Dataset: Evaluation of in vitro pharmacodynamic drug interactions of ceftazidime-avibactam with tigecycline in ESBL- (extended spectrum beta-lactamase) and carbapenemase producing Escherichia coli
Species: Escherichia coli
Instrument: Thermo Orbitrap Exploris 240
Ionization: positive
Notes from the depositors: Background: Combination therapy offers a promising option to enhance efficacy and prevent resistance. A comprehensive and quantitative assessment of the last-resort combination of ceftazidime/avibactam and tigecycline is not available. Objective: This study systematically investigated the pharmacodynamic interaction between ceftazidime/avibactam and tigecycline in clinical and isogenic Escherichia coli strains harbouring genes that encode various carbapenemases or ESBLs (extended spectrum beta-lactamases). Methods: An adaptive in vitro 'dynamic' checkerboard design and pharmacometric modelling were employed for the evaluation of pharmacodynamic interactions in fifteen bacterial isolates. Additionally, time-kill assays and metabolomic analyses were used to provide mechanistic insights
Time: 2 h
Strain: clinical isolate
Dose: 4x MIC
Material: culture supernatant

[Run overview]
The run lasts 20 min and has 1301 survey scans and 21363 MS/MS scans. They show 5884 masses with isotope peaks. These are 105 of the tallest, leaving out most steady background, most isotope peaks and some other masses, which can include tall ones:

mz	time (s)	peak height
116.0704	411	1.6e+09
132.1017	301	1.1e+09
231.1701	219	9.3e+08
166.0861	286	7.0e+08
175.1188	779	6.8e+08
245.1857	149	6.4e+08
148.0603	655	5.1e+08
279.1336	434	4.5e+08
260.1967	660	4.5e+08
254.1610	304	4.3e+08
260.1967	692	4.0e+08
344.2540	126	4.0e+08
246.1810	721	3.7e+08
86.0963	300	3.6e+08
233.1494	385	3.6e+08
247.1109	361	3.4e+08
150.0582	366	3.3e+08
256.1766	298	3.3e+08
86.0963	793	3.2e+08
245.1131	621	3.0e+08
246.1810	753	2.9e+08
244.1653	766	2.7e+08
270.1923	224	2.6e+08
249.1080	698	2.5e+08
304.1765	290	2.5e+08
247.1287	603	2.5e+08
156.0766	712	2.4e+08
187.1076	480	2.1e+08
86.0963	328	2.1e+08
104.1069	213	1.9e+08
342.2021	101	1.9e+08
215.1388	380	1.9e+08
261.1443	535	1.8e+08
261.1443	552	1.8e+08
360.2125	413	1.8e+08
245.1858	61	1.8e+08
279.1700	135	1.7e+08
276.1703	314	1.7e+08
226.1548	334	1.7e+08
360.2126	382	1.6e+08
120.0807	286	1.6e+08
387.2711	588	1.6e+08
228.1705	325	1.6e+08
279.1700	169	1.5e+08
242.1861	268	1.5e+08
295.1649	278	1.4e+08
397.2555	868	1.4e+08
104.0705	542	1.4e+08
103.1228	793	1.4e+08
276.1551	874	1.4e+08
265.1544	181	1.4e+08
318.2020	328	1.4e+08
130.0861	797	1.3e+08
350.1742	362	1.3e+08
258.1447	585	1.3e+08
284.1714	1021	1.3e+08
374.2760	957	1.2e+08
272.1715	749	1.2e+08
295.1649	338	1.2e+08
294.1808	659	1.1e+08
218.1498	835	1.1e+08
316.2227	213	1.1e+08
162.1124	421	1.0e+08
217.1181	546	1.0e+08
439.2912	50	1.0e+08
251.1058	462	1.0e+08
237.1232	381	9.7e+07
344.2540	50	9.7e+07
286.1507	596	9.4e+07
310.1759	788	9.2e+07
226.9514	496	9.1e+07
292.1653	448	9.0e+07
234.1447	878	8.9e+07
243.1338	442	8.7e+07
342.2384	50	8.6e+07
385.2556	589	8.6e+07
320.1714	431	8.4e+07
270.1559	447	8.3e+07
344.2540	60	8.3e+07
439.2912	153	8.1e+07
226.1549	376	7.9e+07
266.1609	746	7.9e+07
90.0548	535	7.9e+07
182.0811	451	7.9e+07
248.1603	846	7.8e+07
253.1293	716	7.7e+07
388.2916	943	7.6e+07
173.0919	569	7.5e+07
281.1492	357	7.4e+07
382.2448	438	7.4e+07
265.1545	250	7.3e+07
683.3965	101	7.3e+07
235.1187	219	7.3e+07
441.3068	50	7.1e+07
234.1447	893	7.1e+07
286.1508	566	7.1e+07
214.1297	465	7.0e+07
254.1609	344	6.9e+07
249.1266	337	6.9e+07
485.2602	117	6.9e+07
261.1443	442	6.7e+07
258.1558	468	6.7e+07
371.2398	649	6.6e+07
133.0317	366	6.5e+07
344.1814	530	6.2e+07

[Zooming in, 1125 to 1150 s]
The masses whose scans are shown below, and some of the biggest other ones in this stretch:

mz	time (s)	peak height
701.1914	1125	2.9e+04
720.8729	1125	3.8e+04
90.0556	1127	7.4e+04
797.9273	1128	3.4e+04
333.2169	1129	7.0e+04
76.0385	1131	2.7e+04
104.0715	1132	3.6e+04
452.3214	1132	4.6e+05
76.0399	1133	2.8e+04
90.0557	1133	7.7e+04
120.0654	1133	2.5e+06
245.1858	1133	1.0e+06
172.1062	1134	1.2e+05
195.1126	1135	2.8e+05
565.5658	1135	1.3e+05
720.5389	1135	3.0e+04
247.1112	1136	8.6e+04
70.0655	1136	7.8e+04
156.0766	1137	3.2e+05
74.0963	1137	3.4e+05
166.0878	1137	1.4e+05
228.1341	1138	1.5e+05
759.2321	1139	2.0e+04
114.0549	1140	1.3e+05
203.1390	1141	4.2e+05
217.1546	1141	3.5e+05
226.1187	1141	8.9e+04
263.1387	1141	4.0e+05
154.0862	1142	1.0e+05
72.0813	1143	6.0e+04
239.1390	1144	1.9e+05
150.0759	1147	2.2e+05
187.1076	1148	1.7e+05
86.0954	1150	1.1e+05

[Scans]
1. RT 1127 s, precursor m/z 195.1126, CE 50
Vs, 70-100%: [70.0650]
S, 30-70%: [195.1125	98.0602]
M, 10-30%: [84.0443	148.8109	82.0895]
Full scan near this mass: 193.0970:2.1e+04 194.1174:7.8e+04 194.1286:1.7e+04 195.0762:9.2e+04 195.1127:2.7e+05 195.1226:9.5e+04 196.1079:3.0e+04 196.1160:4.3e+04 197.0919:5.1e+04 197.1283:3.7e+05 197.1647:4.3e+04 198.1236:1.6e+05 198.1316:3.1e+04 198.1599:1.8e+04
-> Ion C10H15N2O2+, likely [M+H]+ of C10H14N2O2; structure open. Confidence 0.81.
Structure candidates for C10H14N2O2 [M+H]+, most likely first:
O=C1C2CCCN2C(=O)C2CCCN12, p=40%
none of these, p=60%
Peak assignments:
70.0650: C4H8N+
84.0443: C4H6NO+
98.0602: C5H8NO+ (loss of C5H7NO)
195.1125: precursor

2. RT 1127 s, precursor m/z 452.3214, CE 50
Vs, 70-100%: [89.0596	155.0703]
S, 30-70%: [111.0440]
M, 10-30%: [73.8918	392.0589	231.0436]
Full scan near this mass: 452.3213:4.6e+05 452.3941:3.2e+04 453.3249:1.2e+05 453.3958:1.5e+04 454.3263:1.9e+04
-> Likely Bis[2-(2-butoxyethoxy)ethyl] hexandioate, CCCCOCCOCCOC(=O)CCCCC(=O)OCCOCCOCCCC or a close isomer (C22H42O8, [M+NH4]+). Confidence 0.84.
Structure candidates for C22H42O8 [M+NH4]+, most likely first:
Bis[2-(2-butoxyethoxy)ethyl] hexandioate, CCCCOCCOCCOC(=O)CCCCC(=O)OCCOCCOCCCC, p=48%
bis[2-[2-(2-methylpropoxy)ethoxy]ethyl] hexanedioate, CC(C)COCCOCCOC(=O)CCCCC(=O)OCCOCCOCC(C)C, p=4%
none of these, p=48%
Peak assignments:
89.0596: C4H9O2+
111.0440: C6H7O2+
155.0703: C8H11O3+

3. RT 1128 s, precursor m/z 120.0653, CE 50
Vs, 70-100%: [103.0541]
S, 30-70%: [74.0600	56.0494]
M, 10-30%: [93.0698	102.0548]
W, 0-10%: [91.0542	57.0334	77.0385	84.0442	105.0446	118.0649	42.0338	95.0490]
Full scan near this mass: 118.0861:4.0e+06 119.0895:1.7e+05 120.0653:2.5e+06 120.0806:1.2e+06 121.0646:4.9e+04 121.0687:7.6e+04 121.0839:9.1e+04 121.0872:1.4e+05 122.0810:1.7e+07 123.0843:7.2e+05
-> Ion formula C4H10NO3+; adduct and structure open. Confidence 1.00. Class: Carboxylic acids and derivatives.
Peak assignments:
56.0494: C3H6N+ (loss of CH2O2 + H2O)
57.0334: C3H5O+ (loss of CH5NO2)
74.0600: C3H8NO+ (loss of CH2O2)
102.0548: C4H8NO2+ (loss of H2O)

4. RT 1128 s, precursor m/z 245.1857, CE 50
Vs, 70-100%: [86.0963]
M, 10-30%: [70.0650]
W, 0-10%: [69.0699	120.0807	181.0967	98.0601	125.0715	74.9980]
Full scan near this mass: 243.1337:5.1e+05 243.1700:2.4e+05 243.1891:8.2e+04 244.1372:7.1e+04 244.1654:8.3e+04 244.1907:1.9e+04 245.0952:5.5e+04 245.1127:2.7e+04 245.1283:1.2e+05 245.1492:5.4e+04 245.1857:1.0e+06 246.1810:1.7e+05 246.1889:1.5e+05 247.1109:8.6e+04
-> [M+H]+ of C12H24N2O3; a weak lead is H-Leu-Ile-OH, CCC(C)C(NC(=O)C(N)CC(C)C)C(=O)O or something close to it. Confidence 0.57. Class: Carboxylic acids and derivatives.
Peak assignments:
69.0699: C5H9+
70.0650: C4H8N+
86.0963: C5H12N+
98.0601: C5H8NO+
120.0807: C8H10N+

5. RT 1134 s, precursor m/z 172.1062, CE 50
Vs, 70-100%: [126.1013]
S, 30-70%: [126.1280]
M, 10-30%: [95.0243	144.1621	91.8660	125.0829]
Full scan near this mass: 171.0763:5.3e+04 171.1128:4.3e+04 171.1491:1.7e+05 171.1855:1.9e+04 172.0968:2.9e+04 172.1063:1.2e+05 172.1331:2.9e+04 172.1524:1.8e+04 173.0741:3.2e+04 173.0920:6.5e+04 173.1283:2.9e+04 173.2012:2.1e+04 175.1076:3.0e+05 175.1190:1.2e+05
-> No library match. Formula: undetermined. Neutral losses: CH2O2 to 126.1013.

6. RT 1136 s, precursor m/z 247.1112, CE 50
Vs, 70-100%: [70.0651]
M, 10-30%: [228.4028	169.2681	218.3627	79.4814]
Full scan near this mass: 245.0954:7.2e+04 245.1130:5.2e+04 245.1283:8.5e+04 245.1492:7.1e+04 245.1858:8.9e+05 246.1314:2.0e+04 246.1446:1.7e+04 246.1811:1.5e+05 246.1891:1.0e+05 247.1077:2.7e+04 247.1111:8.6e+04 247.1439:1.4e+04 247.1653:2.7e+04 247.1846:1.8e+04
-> Ion C10H19N2O3S+, likely [M+H]+ of C10H18N2O3S; structure open. Confidence 0.77. Class: Carboxylic acids and derivatives. A better scan would help confirm this. The spectrum may be mixed.
Peak assignments:
70.0651: C4H8N+

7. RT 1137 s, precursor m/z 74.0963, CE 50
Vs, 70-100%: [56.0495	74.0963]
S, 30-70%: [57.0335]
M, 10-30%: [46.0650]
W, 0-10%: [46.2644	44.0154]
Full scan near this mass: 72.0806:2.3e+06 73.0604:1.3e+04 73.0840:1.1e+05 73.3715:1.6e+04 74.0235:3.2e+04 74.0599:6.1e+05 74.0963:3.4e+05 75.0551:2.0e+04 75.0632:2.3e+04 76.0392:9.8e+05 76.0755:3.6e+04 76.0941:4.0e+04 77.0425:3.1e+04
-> Ion C4H12N+, likely [M+H]+ of C4H11N; structure open. The spectrum may be mixed.

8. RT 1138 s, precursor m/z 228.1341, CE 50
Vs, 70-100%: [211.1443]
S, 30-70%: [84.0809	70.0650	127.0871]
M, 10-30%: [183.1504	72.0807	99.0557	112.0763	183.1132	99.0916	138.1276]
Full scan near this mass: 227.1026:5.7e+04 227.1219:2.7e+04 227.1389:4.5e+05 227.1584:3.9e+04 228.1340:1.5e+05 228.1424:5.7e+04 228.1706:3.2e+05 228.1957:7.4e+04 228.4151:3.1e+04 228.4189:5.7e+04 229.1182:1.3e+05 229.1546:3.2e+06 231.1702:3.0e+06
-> Ion formula C10H18N3O3+; adduct and structure open. Another ion of the same compound would help confirm this. Confidence 0.97. The spectrum may be mixed.
Peak assignments:
70.0650: C4H8N+
72.0807: C4H10N+
84.0809: C5H10N+
99.0557: C4H7N2O+
99.0916: C5H11N2+
112.0763: C6H10NO+
127.0871: C6H11N2O+
138.1276: C9H16N+ (loss of CH2N2O3)
183.1132: C9H15N2O2+ (loss of CH3NO)

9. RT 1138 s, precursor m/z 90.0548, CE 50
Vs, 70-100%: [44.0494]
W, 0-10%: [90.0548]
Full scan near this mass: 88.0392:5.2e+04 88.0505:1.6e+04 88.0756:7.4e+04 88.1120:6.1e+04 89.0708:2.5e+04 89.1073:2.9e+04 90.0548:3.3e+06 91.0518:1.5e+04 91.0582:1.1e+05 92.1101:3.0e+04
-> Tentatively Alanine, CC(N)C(=O)O (C3H7NO2, [M+H]+). Confidence 0.51. Class: Carboxylic acids and derivatives.
Structure candidates for C3H7NO2 [M+H]+, most likely first:
Alanine, CC(N)C(=O)O, p=51%
Sarcosine, CNCC(=O)O, p=13%
none of these, p=36%
Peak assignments:
44.0494: C2H6N+ (loss of CH2O2)
90.0548: precursor

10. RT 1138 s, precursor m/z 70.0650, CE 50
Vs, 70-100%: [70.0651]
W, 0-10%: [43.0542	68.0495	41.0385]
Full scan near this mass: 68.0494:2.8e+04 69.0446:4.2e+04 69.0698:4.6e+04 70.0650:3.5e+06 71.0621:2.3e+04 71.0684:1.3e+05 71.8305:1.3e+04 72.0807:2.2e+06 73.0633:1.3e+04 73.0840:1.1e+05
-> Ion formula C4H8N+; adduct and structure open. Confidence 0.99.
Peak assignments:
41.0385: C3H5+ (loss of CH3N)
43.0542: C3H7+ (loss of HCN)
70.0651: precursor

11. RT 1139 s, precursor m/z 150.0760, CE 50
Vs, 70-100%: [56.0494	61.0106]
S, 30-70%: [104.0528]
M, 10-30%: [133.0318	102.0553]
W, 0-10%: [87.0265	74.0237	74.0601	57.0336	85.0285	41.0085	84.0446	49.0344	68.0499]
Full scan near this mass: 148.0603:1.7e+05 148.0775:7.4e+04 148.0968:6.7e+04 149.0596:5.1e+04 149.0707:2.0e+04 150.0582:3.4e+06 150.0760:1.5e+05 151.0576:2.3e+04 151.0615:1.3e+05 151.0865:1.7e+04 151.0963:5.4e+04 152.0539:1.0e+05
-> Ion C5H12NO4+, likely [M+H]+ of C5H11NO4; structure open. Some main peaks are unassigned, so the spectrum may be mixed. The spectrum may be mixed.

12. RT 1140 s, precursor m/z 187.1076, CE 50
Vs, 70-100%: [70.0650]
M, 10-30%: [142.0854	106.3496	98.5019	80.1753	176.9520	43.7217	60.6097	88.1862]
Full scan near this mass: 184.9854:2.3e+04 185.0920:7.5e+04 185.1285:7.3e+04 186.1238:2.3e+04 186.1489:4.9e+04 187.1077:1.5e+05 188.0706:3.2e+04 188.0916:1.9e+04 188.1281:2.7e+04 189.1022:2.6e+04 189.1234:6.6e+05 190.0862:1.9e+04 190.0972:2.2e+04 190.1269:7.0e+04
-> Ion C8H15N2O3+, likely [M+H]+ of C8H14N2O3; structure open. Confidence 0.85. Class: Carboxylic acids and derivatives.
Structure candidates for C8H14N2O3 [M+H]+, most likely first:
Alanyl-proline, CC(N)C(=O)N1CCCC1C(=O)O, p=32%
Methyl prolylglycinate, COC(=O)CNC(=O)C1CCCN1, p=3%
none of these, p=65%
Peak assignments:
70.0650: C4H8N+
142.0854: C7H12NO2+ (loss of CH3NO)

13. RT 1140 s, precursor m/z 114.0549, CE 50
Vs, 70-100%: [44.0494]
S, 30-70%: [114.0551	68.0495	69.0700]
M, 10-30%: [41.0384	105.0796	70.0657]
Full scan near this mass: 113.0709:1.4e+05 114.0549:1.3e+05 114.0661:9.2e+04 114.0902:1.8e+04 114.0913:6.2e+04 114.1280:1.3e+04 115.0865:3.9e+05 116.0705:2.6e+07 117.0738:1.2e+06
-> Ion C5H8NO2+, likely [M+H]+ of C5H7NO2; structure open. Confidence 0.80. The spectrum may be mixed.
Structure candidates, most likely first:
1-Pyrroline-5-carboxylic acid, O=C(O)C1CCC=N1 as [M+H]+, p=11%
Acetic acid, 2-(prop-2-ynylamino)-, C#CCNCC(=O)O as [M+H]+, p=6%
Propargylglycine, C#CCC(N)C(=O)O as [M+H]+, p=6%
4-hydroxyproline, O=C(O)C1CC(O)CN1 as [M+H-H2O]+, p=3%
none of these, p=74%
Peak assignments:
41.0384: C3H5+ (loss of C2H3NO2)
44.0494: C2H6N+ (loss of C3H2O2)
68.0495: C4H6N+ (loss of CH2O2)
70.0657: C4H8N+ (loss of CO2)
114.0551: precursor

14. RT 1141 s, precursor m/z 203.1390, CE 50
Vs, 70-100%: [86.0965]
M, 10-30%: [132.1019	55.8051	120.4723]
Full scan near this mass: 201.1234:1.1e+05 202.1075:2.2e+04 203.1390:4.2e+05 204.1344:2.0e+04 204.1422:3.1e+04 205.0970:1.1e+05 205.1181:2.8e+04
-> Ion C9H19N2O3+, likely [M+H]+ of C9H18N2O3; structure open. Confidence 0.98. Class: Carboxylic acids and derivatives.
Structure candidates for C9H18N2O3 [M+H]+, most likely first:
Ala-Leu, CC(C)CC(NC(=O)C(C)N)C(=O)O, p=39%
Ala-Ile, CCC(C)C(NC(=O)C(C)N)C(=O)O, p=10%
none of these, p=51%
Peak assignments:
86.0965: C5H12N+
132.1019: C6H14NO2+ (loss of C3H5NO)

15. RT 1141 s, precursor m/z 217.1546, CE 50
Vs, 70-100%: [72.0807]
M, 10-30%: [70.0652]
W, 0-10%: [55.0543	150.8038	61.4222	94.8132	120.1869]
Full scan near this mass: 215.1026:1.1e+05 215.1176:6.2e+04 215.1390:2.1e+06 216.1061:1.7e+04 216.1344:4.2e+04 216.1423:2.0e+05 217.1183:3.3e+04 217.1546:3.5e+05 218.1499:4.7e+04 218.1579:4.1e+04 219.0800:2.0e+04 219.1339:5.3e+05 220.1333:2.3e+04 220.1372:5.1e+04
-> Ion C10H21N2O3+, likely [M+H]+ of C10H20N2O3; structure open. Confidence 0.97. Class: Carboxylic acids and derivatives.
Structure candidates for C10H20N2O3 [M+H]+, most likely first:
Valylvaline, CC(C)C(N)C(=O)NC(C(=O)O)C(C)C, p=15%
none of these, p=85%
Peak assignments:
55.0543: C4H7+
70.0652: C4H8N+
72.0807: C4H10N+

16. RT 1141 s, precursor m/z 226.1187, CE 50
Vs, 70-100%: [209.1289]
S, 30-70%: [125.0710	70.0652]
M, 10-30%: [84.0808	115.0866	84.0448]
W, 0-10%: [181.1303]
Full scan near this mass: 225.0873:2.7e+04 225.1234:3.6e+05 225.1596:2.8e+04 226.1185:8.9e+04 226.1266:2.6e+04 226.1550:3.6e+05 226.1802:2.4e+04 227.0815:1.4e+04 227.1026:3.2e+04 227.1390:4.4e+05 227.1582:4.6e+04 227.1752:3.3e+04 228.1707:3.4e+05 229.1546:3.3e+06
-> Ion formula C10H16N3O3+; adduct and structure open. Another ion of the same compound would help confirm this. Confidence 0.98. The spectrum may be mixed.
Peak assignments:
70.0652: C4H8N+
84.0448: C4H6NO+
84.0808: C5H10N+
115.0866: C5H11N2O+
125.0710: C6H9N2O+

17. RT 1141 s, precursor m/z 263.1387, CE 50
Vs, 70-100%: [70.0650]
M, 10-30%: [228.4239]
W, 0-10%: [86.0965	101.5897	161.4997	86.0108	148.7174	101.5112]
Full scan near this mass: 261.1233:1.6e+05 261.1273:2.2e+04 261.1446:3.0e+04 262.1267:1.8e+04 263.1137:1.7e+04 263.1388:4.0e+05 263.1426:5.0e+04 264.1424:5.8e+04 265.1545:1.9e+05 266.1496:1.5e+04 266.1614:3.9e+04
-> Ion C14H19N2O3+, likely [M+H]+ of C14H18N2O3; structure open. Confidence 0.72.
Structure candidates for C14H18N2O3 [M+H]+, most likely first:
Prolylyphenylalanine, O=C(O)C(Cc1ccccc1)NC(=O)C1CCCN1, p=27%
none of these, p=73%
Peak assignments:
70.0650: C4H8N+
86.0965: C5H12N+

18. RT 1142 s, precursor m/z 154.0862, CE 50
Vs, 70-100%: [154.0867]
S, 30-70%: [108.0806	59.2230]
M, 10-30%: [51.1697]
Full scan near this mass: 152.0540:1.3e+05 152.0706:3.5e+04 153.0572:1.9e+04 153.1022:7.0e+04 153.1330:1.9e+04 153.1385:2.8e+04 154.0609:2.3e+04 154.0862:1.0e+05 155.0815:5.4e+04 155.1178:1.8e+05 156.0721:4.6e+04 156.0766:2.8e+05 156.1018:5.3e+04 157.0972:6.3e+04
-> Ion formula C8H12NO2+; adduct and structure open. A better scan would help confirm this.

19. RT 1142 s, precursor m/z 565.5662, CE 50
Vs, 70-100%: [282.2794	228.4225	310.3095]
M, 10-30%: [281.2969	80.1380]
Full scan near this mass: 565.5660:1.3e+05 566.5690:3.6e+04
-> Ion C36H73N2O2+, likely [M+H]+ of C36H72N2O2; structure open. Confidence 0.96.
Structure candidates for C36H72N2O2 [M+H]+, most likely first:
N-[2-(hexadecanoylamino)ethyl]octadecanamide, CCCCCCCCCCCCCCCCCC(=O)NCCNC(=O)CCCCCCCCCCCCCCC, p=55%
none of these, p=45%
Peak assignments:
282.2794: C18H36NO+
310.3095: C20H40NO+

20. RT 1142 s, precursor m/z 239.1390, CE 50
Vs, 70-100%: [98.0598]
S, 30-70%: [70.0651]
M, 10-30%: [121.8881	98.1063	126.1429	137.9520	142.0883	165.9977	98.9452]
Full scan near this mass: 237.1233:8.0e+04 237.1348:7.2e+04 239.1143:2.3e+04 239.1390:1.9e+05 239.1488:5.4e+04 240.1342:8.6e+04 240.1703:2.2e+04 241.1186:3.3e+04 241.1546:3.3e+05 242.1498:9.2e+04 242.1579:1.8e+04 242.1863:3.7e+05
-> Best ion formula, uncertain: C12H19N2O3+. Confidence 0.72.
Peak assignments:
70.0651: C4H8N+
98.0598: C5H8NO+

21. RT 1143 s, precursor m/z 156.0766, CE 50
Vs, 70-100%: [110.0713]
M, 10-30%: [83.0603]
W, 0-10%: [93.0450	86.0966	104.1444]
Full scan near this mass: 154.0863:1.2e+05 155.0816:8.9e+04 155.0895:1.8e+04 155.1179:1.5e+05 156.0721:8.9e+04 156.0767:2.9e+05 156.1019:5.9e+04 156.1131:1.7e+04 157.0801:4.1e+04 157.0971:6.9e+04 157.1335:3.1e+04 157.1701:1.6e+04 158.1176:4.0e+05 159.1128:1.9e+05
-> Likely histidine, NC(Cc1c[nH]cn1)C(=O)O (C6H9N3O2, [M+H]+). Confidence 0.71. Class: Carboxylic acids and derivatives.
Structure candidates for C6H9N3O2 [M+H]+, most likely first:
histidine, NC(Cc1c[nH]cn1)C(=O)O, p=71%
[2-amino-2-(1H-imidazol-5-yl)ethyl] formate, NC(COC=O)c1cnc[nH]1, p=5%
none of these, p=24%
Peak assignments:
83.0603: C4H7N2+ (loss of C2H3NO2)
93.0450: C5H5N2+ (loss of CH5NO2)
110.0713: C5H8N3+ histidine immonium

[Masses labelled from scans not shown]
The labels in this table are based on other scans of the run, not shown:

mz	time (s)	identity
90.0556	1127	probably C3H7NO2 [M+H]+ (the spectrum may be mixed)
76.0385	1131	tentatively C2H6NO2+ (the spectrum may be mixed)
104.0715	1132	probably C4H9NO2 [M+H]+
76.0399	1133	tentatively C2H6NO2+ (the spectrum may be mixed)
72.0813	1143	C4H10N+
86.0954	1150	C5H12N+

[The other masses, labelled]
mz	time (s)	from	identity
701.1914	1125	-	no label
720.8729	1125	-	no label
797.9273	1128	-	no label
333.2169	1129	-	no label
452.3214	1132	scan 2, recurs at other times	likely Bis[2-(2-butoxyethoxy)ethyl] hexandioate or an isomer, C22H42O8 [M+NH4]+, usually a lab contaminant (perhaps background, or a peak's tail)
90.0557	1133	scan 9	tentatively Alanine, C3H7NO2 [M+H]+
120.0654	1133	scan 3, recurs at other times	C4H10NO3+ (perhaps background, or a peak's tail)
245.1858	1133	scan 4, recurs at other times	tentatively H-Leu-Ile-OH or an isomer, C12H24N2O3 [M+H]+ (perhaps background, or a peak's tail)
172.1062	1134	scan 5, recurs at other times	no label (perhaps background, or a peak's tail)
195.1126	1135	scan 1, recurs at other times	probably C10H14N2O2 [M+H]+ (perhaps background, or a peak's tail)
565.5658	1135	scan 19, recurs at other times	probably C36H72N2O2 [M+H]+ (perhaps background, or a peak's tail)
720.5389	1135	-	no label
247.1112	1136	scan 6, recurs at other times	probably C10H18N2O3S [M+H]+ (the spectrum may be mixed) (perhaps background, or a peak's tail)
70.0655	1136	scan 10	C4H8N+
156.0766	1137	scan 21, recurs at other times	likely histidine, C6H9N3O2 [M+H]+ (perhaps background, or a peak's tail)
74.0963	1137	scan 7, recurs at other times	probably C4H11N [M+H]+ (the spectrum may be mixed) (perhaps background, or a peak's tail)
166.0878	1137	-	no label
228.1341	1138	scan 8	probably C10H18N3O3+ (the spectrum may be mixed)
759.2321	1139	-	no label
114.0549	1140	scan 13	probably C5H7NO2 [M+H]+ (the spectrum may be mixed)
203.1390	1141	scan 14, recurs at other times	probably C9H18N2O3 [M+H]+ (perhaps background, or a peak's tail)
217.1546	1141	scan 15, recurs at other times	probably C10H20N2O3 [M+H]+ (perhaps background, or a peak's tail)
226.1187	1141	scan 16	probably C10H16N3O3+ (the spectrum may be mixed)
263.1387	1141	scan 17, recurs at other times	probably C14H18N2O3 [M+H]+ (perhaps background, or a peak's tail)
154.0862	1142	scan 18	probably C8H12NO2+
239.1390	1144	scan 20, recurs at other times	tentatively C12H19N2O3+ (perhaps background, or a peak's tail)
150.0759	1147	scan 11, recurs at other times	probably C5H11NO4 [M+H]+ (the spectrum may be mixed) (perhaps background, or a peak's tail)
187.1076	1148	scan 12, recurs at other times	probably C8H14N2O3 [M+H]+ (perhaps background, or a peak's tail)